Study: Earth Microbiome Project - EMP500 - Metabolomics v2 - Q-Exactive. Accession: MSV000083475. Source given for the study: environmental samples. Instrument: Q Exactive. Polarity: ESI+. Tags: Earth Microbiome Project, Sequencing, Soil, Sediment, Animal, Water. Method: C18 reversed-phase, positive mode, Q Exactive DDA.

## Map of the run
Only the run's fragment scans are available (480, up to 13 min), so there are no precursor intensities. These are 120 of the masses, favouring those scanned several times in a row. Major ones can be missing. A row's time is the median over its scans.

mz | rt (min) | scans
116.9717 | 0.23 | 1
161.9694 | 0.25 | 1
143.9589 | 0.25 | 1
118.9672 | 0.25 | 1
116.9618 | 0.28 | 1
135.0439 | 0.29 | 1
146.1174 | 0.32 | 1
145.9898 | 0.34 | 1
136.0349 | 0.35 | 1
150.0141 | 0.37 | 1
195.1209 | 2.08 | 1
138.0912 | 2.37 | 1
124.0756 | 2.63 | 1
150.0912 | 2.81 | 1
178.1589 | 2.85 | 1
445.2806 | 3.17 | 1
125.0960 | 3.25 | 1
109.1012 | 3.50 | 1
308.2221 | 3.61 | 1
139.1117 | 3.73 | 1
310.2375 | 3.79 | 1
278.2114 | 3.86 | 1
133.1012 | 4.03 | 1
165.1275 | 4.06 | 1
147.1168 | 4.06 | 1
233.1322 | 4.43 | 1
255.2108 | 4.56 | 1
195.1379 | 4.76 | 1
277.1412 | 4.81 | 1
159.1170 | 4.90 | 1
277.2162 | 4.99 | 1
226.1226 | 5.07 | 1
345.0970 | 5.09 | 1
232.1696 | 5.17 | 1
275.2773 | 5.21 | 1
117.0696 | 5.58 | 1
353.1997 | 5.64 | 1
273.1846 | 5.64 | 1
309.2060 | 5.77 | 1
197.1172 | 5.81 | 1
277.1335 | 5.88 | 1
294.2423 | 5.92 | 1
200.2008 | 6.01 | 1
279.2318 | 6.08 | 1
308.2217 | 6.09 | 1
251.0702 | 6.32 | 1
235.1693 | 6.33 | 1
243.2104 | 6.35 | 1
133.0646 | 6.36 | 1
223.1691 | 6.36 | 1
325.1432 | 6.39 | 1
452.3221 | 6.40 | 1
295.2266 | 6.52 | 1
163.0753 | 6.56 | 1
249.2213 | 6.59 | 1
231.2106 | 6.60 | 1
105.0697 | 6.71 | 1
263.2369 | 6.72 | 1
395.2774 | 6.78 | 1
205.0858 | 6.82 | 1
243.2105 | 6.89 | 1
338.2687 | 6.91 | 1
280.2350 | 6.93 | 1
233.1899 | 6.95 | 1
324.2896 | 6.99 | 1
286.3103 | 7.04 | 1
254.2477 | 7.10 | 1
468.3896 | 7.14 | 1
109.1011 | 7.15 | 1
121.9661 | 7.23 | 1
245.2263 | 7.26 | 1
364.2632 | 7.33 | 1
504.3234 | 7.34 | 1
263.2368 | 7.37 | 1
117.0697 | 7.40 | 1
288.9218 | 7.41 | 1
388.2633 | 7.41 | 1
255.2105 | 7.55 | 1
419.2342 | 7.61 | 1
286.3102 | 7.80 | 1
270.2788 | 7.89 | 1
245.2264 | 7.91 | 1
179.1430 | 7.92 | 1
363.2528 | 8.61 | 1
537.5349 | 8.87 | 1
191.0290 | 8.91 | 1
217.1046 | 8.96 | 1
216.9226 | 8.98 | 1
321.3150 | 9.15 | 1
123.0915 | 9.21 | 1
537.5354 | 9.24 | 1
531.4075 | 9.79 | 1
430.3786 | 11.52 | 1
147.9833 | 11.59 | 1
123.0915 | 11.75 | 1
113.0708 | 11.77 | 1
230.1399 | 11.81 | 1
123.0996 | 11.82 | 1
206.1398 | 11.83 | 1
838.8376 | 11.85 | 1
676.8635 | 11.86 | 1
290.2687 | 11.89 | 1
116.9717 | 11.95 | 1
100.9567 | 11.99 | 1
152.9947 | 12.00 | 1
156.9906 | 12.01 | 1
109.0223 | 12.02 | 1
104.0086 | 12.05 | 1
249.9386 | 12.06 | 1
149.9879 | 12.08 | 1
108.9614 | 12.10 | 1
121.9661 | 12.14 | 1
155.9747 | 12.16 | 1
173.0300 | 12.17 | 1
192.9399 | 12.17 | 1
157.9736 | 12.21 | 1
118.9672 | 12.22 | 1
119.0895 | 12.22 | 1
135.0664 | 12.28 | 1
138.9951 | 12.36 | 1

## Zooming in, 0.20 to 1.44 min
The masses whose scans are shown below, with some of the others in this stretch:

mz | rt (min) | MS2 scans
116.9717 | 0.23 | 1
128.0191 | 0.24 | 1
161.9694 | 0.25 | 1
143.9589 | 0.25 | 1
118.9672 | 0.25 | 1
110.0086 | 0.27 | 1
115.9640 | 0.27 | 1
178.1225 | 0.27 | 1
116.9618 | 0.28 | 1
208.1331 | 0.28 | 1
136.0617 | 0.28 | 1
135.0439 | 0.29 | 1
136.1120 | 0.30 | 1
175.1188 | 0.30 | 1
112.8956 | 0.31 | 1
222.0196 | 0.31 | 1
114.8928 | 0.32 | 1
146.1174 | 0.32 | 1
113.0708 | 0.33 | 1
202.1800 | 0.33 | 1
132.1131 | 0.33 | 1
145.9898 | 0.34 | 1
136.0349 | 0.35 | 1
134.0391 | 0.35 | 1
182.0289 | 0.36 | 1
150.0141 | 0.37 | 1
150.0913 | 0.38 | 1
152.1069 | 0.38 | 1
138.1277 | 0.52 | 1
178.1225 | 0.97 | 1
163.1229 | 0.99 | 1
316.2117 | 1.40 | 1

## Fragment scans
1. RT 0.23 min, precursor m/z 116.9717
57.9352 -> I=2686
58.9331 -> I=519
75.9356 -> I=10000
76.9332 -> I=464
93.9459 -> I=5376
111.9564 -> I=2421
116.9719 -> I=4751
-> Likely inorganic or metal-containing ion.

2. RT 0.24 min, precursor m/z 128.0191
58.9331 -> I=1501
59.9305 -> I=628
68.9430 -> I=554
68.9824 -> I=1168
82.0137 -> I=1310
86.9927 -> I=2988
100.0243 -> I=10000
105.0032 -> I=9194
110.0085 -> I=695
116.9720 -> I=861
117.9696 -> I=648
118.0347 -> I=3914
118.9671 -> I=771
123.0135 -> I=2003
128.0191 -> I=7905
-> Probably not a sample metabolite as such: magnesium adduct ion, MgC3H6NO3+.

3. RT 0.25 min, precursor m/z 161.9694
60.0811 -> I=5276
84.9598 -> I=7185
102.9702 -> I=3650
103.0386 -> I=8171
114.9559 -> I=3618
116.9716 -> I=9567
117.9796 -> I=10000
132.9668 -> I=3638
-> Likely inorganic or metal-containing ion.

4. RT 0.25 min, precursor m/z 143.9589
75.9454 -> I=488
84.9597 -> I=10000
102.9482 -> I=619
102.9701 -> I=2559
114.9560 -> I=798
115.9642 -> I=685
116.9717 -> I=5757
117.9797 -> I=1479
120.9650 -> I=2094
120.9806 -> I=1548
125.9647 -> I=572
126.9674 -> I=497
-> Likely inorganic or metal-containing ion.

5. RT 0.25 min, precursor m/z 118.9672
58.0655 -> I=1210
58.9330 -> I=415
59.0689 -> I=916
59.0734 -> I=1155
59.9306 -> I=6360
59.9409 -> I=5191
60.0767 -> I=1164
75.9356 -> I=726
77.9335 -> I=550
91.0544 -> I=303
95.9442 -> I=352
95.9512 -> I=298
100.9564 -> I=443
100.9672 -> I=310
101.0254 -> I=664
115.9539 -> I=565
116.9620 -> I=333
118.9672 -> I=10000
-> Likely inorganic or metal-containing ion.

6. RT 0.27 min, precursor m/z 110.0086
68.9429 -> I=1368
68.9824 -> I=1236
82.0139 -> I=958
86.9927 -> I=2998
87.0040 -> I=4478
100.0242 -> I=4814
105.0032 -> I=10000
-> Probably not a sample metabolite as such: magnesium adduct ion, MgC3H4NO2+.

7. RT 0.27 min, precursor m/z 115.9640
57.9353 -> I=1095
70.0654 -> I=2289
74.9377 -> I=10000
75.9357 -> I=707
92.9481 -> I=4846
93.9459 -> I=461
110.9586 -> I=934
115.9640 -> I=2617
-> Probably not a sample metabolite as such: nickel adduct ion, NiC2H4NO+.

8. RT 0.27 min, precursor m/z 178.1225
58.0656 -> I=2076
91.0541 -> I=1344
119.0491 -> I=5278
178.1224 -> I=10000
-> Ion formula C11H16NO+; adduct and structure open. Class: Benzene and substituted derivatives.
Annotated peaks:
- 178.1224 = precursor
- 119.0491 = C8H7O+ (C3H9N lost)
- 91.0541 = C7H7+ (C4H9NO lost)
- 58.0656 = C3H8N+ (C8H8O lost)
Structure candidates for C11H16NO [M]+, most likely first:
- (3-formylphenyl)methyl-trimethylazanium, C[N+](C)(C)Cc1cccc(C=O)c1: 0.34
- (2-formylphenyl)methyl-trimethylazanium, C[N+](C)(C)Cc1ccccc1C=O: 0.27
- trimethyl(phenacyl)azanium, C[N+](C)(C)CC(=O)c1ccccc1: 0.16
- (4-formylphenyl)methyl-trimethylazanium, C[N+](C)(C)Cc1ccc(C=O)cc1: 0.04
- none of these: 0.19

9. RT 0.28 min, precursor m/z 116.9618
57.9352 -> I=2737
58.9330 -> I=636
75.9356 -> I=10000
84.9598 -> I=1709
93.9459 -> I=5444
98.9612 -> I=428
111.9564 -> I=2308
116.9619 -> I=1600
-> Likely inorganic or metal-containing ion.

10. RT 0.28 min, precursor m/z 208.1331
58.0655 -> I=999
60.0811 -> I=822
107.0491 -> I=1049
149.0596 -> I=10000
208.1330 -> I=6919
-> Ion formula C12H18NO2+; adduct and structure open.
Annotated peaks:
- 208.1330 = precursor
- 149.0596 = C9H9O2+ (C3H9N lost)
- 107.0491 = C7H7O+ (C5H11NO lost)
- 60.0811 = C3H10N+ (C9H8O2 lost)
- 58.0655 = C3H8N+ (C9H10O2 lost)

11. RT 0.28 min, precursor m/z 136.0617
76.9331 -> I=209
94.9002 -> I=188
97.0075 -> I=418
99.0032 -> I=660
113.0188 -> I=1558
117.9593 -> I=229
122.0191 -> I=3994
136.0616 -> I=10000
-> Ion formula C5H6N5+; adduct and structure open.

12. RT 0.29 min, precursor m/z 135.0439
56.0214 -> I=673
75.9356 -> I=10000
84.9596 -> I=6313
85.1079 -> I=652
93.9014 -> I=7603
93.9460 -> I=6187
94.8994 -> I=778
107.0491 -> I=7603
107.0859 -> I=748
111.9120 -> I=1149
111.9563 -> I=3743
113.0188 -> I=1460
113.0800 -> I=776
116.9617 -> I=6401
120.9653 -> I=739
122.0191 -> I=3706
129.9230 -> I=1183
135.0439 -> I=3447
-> Ion formula probably C8H7O2+. This scan alone may not settle the call. Much of the strong signal is not assigned to this ion.

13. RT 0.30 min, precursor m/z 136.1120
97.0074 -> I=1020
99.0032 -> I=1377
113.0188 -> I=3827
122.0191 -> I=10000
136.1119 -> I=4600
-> Ion formula probably C9H14N+.

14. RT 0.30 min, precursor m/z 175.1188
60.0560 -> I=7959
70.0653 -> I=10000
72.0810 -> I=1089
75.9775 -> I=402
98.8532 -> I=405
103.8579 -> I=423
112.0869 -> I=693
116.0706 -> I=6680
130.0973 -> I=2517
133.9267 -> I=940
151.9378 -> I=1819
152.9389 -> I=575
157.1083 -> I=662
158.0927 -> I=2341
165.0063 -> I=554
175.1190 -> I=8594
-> Arginine, C6H14N4O2, [M+H]+, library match (level 2). SMILES N=C(N)NCCCC(N)C(=O)O.
Annotated peaks:
- 175.1190 = precursor
- 158.0927 = C6H12N3O2+ (NH3 lost)
- 157.1083 = C6H13N4O+ (H2O lost)
- 130.0973 = C5H12N3O+ (CH3NO lost)
- 116.0706 = C5H10NO2+ (*CCCC(N)C(=O)O)
- 112.0869 = C5H10N3+ (CH5NO2 lost)
- 72.0810 = C4H10N+ (C2H5N3O2 lost)
- 70.0653 = C4H8N+ (C2H7N3O2 lost)

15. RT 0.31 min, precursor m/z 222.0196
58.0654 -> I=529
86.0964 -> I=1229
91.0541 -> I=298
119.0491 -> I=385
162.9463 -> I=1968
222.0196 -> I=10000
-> [M+K]+ of C5H13NO4S, probably choline sulfate, C[N+](C)(C)CCOS(=O)(=O)[O-].
Annotated peaks:
- 222.0196 = precursor
- 162.9463 = C2H4KO4S+ (C3H9N lost)
- 86.0964 = C5H12N+ (HKO4S lost)
- 58.0654 = C3H8N+ dimethyliminium
Structure candidates for C5H13NO4S [M+K]+, most likely first:
- choline sulfate, C[N+](C)(C)CCOS(=O)(=O)[O-]: 0.78
- none of these: 0.22

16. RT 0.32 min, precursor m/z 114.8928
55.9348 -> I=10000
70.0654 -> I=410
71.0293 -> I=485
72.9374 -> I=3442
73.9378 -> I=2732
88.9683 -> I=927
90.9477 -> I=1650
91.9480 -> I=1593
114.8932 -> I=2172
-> Likely inorganic or metal-containing ion.

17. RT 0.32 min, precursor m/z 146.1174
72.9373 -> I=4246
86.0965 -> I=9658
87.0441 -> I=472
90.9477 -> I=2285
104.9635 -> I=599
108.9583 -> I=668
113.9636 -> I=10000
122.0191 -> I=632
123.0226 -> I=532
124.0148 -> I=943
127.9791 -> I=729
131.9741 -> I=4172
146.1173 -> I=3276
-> Ion formula C7H16NO2+; adduct and structure open. Much of the strong signal is not assigned to this ion.

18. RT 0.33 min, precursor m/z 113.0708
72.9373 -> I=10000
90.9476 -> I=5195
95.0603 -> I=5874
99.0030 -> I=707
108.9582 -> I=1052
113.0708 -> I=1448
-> Likely formula C5H8N2O ([M+H]+, ion C5H9N2O+). Much of the strong signal is not assigned to this ion.

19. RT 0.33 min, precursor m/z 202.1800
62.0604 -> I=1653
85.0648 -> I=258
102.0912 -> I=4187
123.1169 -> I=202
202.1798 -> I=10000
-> [M+H]+ of C11H23NO2, probably 4-Hydroxy-1-(2-hydroxyethyl)-2,2,6,6-tetramethylpiperidine, CC1(C)CC(O)CC(C)(C)N1CCO. Class: Piperidines.
Annotated peaks:
- 202.1798 = precursor
- 123.1169 = C9H15+
- 102.0912 = C5H12NO+ (C6H12O lost)
- 85.0648 = C5H9O+ (C6H15NO lost)
- 62.0604 = C2H8NO+ (C9H16O lost)
Structure candidates for C11H23NO2 [M+H]+, most likely first:
- 4-Hydroxy-1-(2-hydroxyethyl)-2,2,6,6-tetramethylpiperidine, CC1(C)CC(O)CC(C)(C)N1CCO: 0.78
- 1-(2-hydroxyethyl)-2,2,5,6-tetramethylpiperidin-4-ol, CC1C(O)CC(C)(C)N(CCO)C1C: 0.04
- 1-(2-hydroxyethyl)-2,2,5,5-tetramethylpiperidin-4-ol, CC1(C)CN(CCO)C(C)(C)CC1O: 0.04
- none of these: 0.14

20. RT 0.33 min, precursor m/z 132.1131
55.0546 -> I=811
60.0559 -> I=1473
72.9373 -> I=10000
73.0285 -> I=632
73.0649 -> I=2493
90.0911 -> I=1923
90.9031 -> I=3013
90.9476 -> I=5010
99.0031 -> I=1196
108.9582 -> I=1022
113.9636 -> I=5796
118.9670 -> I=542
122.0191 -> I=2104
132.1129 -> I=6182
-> Ion formula C5H14N3O+; adduct and structure open. This scan alone may not settle the call. Much of the strong signal is not assigned to this ion.

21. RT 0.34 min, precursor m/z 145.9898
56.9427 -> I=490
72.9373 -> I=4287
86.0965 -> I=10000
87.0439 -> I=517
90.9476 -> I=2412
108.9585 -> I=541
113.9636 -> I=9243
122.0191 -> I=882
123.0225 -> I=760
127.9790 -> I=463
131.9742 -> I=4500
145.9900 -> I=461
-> Probably not a sample metabolite as such: iron adduct ion, FeC3H8NO2+.

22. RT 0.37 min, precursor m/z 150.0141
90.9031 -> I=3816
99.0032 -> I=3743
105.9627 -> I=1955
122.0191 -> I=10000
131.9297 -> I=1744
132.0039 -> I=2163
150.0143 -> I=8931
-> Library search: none. No confident formula. Precursor loses H2O to 132.0039, CO to 122.0191.

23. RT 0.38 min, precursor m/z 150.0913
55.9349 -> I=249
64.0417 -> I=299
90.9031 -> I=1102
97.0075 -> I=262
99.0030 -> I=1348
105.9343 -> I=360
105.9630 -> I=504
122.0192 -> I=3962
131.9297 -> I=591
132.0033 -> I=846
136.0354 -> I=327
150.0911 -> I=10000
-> Ion formula probably C9H12NO+.

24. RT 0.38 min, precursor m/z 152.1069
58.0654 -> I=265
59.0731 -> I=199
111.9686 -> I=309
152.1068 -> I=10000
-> Likely formula C9H13NO ([M+H]+, ion C9H14NO+).
Annotated peaks:
- 152.1068 = precursor
- 58.0654 = C3H8N+ (C6H6O lost)

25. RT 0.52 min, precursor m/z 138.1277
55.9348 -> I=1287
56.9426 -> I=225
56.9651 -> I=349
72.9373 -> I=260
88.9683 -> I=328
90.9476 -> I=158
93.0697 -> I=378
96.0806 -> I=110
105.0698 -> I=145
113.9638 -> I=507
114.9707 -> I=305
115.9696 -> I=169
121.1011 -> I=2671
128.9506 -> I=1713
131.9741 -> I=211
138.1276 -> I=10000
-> Ion formula C9H16N+; adduct and structure open. This scan alone may not settle the call.

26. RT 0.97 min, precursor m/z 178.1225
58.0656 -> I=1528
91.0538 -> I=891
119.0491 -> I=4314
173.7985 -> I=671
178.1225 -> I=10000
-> Ion formula C11H16NO+; adduct and structure open. Class: Benzene and substituted derivatives.
Annotated peaks:
- 178.1225 = precursor
- 119.0491 = C8H7O+ (C3H9N lost)
- 91.0538 = C7H7+ (C4H9NO lost)
- 58.0656 = C3H8N+ (C8H8O lost)
Structure candidates for C11H16NO [M]+, most likely first:
- (3-formylphenyl)methyl-trimethylazanium, C[N+](C)(C)Cc1cccc(C=O)c1: 0.34
- (2-formylphenyl)methyl-trimethylazanium, C[N+](C)(C)Cc1ccccc1C=O: 0.27
- trimethyl(phenacyl)azanium, C[N+](C)(C)CC(=O)c1ccccc1: 0.16
- (4-formylphenyl)methyl-trimethylazanium, C[N+](C)(C)Cc1ccc(C=O)cc1: 0.04
- none of these: 0.19

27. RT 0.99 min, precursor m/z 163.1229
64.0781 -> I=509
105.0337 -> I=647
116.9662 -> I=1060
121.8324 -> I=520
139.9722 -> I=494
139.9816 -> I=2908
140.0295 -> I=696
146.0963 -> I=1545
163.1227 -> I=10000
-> Ion formula probably C10H15N2+. This scan alone may not settle the call.

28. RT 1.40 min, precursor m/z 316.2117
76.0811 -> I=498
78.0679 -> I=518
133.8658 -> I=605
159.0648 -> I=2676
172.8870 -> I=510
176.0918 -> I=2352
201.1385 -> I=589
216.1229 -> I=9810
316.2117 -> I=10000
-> [M+H]+ of C16H29NO5; best candidate, uncertain: COC(=O)CCC(=O)OCCN1C(C)(C)CC(O)CC1(C)C.
Annotated peaks:
- 316.2117 = precursor
- 216.1229 = C10H18NO4+ (C6H12O lost)
- 176.0918 = C7H14NO4+ (C9H16O lost)
- 159.0648 = C7H11O4+ (C9H19NO lost)
Structure candidates for C16H29NO5 [M+H]+, most likely first:
- COC(=O)CCC(=O)OCCN1C(C)(C)CC(O)CC1(C)C: 0.62
- C=C(CC(=O)OC)OOCCN1C(C)(C)CC(O)CC1(C)C: 0.06
- COC(=O)CCC(=O)OCCN1C(C)(C)CCC(O)C1(C)C: 0.03
- none of these: 0.29

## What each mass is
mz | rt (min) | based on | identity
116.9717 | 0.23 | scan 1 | probably an inorganic or metal-containing ion
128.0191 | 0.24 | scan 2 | probably a magnesium adduct ion
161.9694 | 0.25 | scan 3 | probably an inorganic or metal-containing ion
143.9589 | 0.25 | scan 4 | probably an inorganic or metal-containing ion
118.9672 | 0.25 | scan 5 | probably an inorganic or metal-containing ion
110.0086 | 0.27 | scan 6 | probably a magnesium adduct ion
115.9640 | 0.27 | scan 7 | probably a nickel adduct ion
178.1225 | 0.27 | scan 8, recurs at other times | C11H16NO+ (perhaps background, or a peak's tail)
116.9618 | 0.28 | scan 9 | probably an inorganic or metal-containing ion
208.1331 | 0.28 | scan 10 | C12H18NO2+
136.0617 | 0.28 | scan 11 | probably C5H6N5+
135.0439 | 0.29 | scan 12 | tentatively C8H7O2+ (the spectrum may be mixed)
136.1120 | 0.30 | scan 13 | tentatively C9H14N+
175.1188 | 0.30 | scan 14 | putatively Arginine, C6H14N4O2 [M+H]+
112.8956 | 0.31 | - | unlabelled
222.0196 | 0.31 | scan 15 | likely choline sulfate, C5H13NO4S [M+K]+
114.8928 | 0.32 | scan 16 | probably an inorganic or metal-containing ion
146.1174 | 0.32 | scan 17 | probably C7H16NO2+ (the spectrum may be mixed)
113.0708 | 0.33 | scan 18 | probably C5H8N2O [M+H]+ (the spectrum may be mixed)
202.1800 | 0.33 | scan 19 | likely 4-Hydroxy-1-(2-hydroxyethyl)-2,2,6,6-tetramethylpiperidine, C11H23NO2 [M+H]+, usually a lab contaminant
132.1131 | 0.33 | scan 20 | probably C5H14N3O+ (the spectrum may be mixed)
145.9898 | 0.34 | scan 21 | probably an iron adduct ion
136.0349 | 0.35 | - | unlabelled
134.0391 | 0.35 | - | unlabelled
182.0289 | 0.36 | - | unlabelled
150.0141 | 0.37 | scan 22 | unlabelled
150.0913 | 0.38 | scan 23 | tentatively C9H12NO+
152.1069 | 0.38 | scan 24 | probably C9H13NO [M+H]+
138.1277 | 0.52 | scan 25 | probably C9H16N+
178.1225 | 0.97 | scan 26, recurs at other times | C11H16NO+ (perhaps background, or a peak's tail)
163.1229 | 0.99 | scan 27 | tentatively C10H15N2+
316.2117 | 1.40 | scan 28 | tentatively COC(=O)CCC(=O)OCCN1C(C)(C)CC(O)CC1(C)C, C16H29NO5 [M+H]+, usually a lab contaminant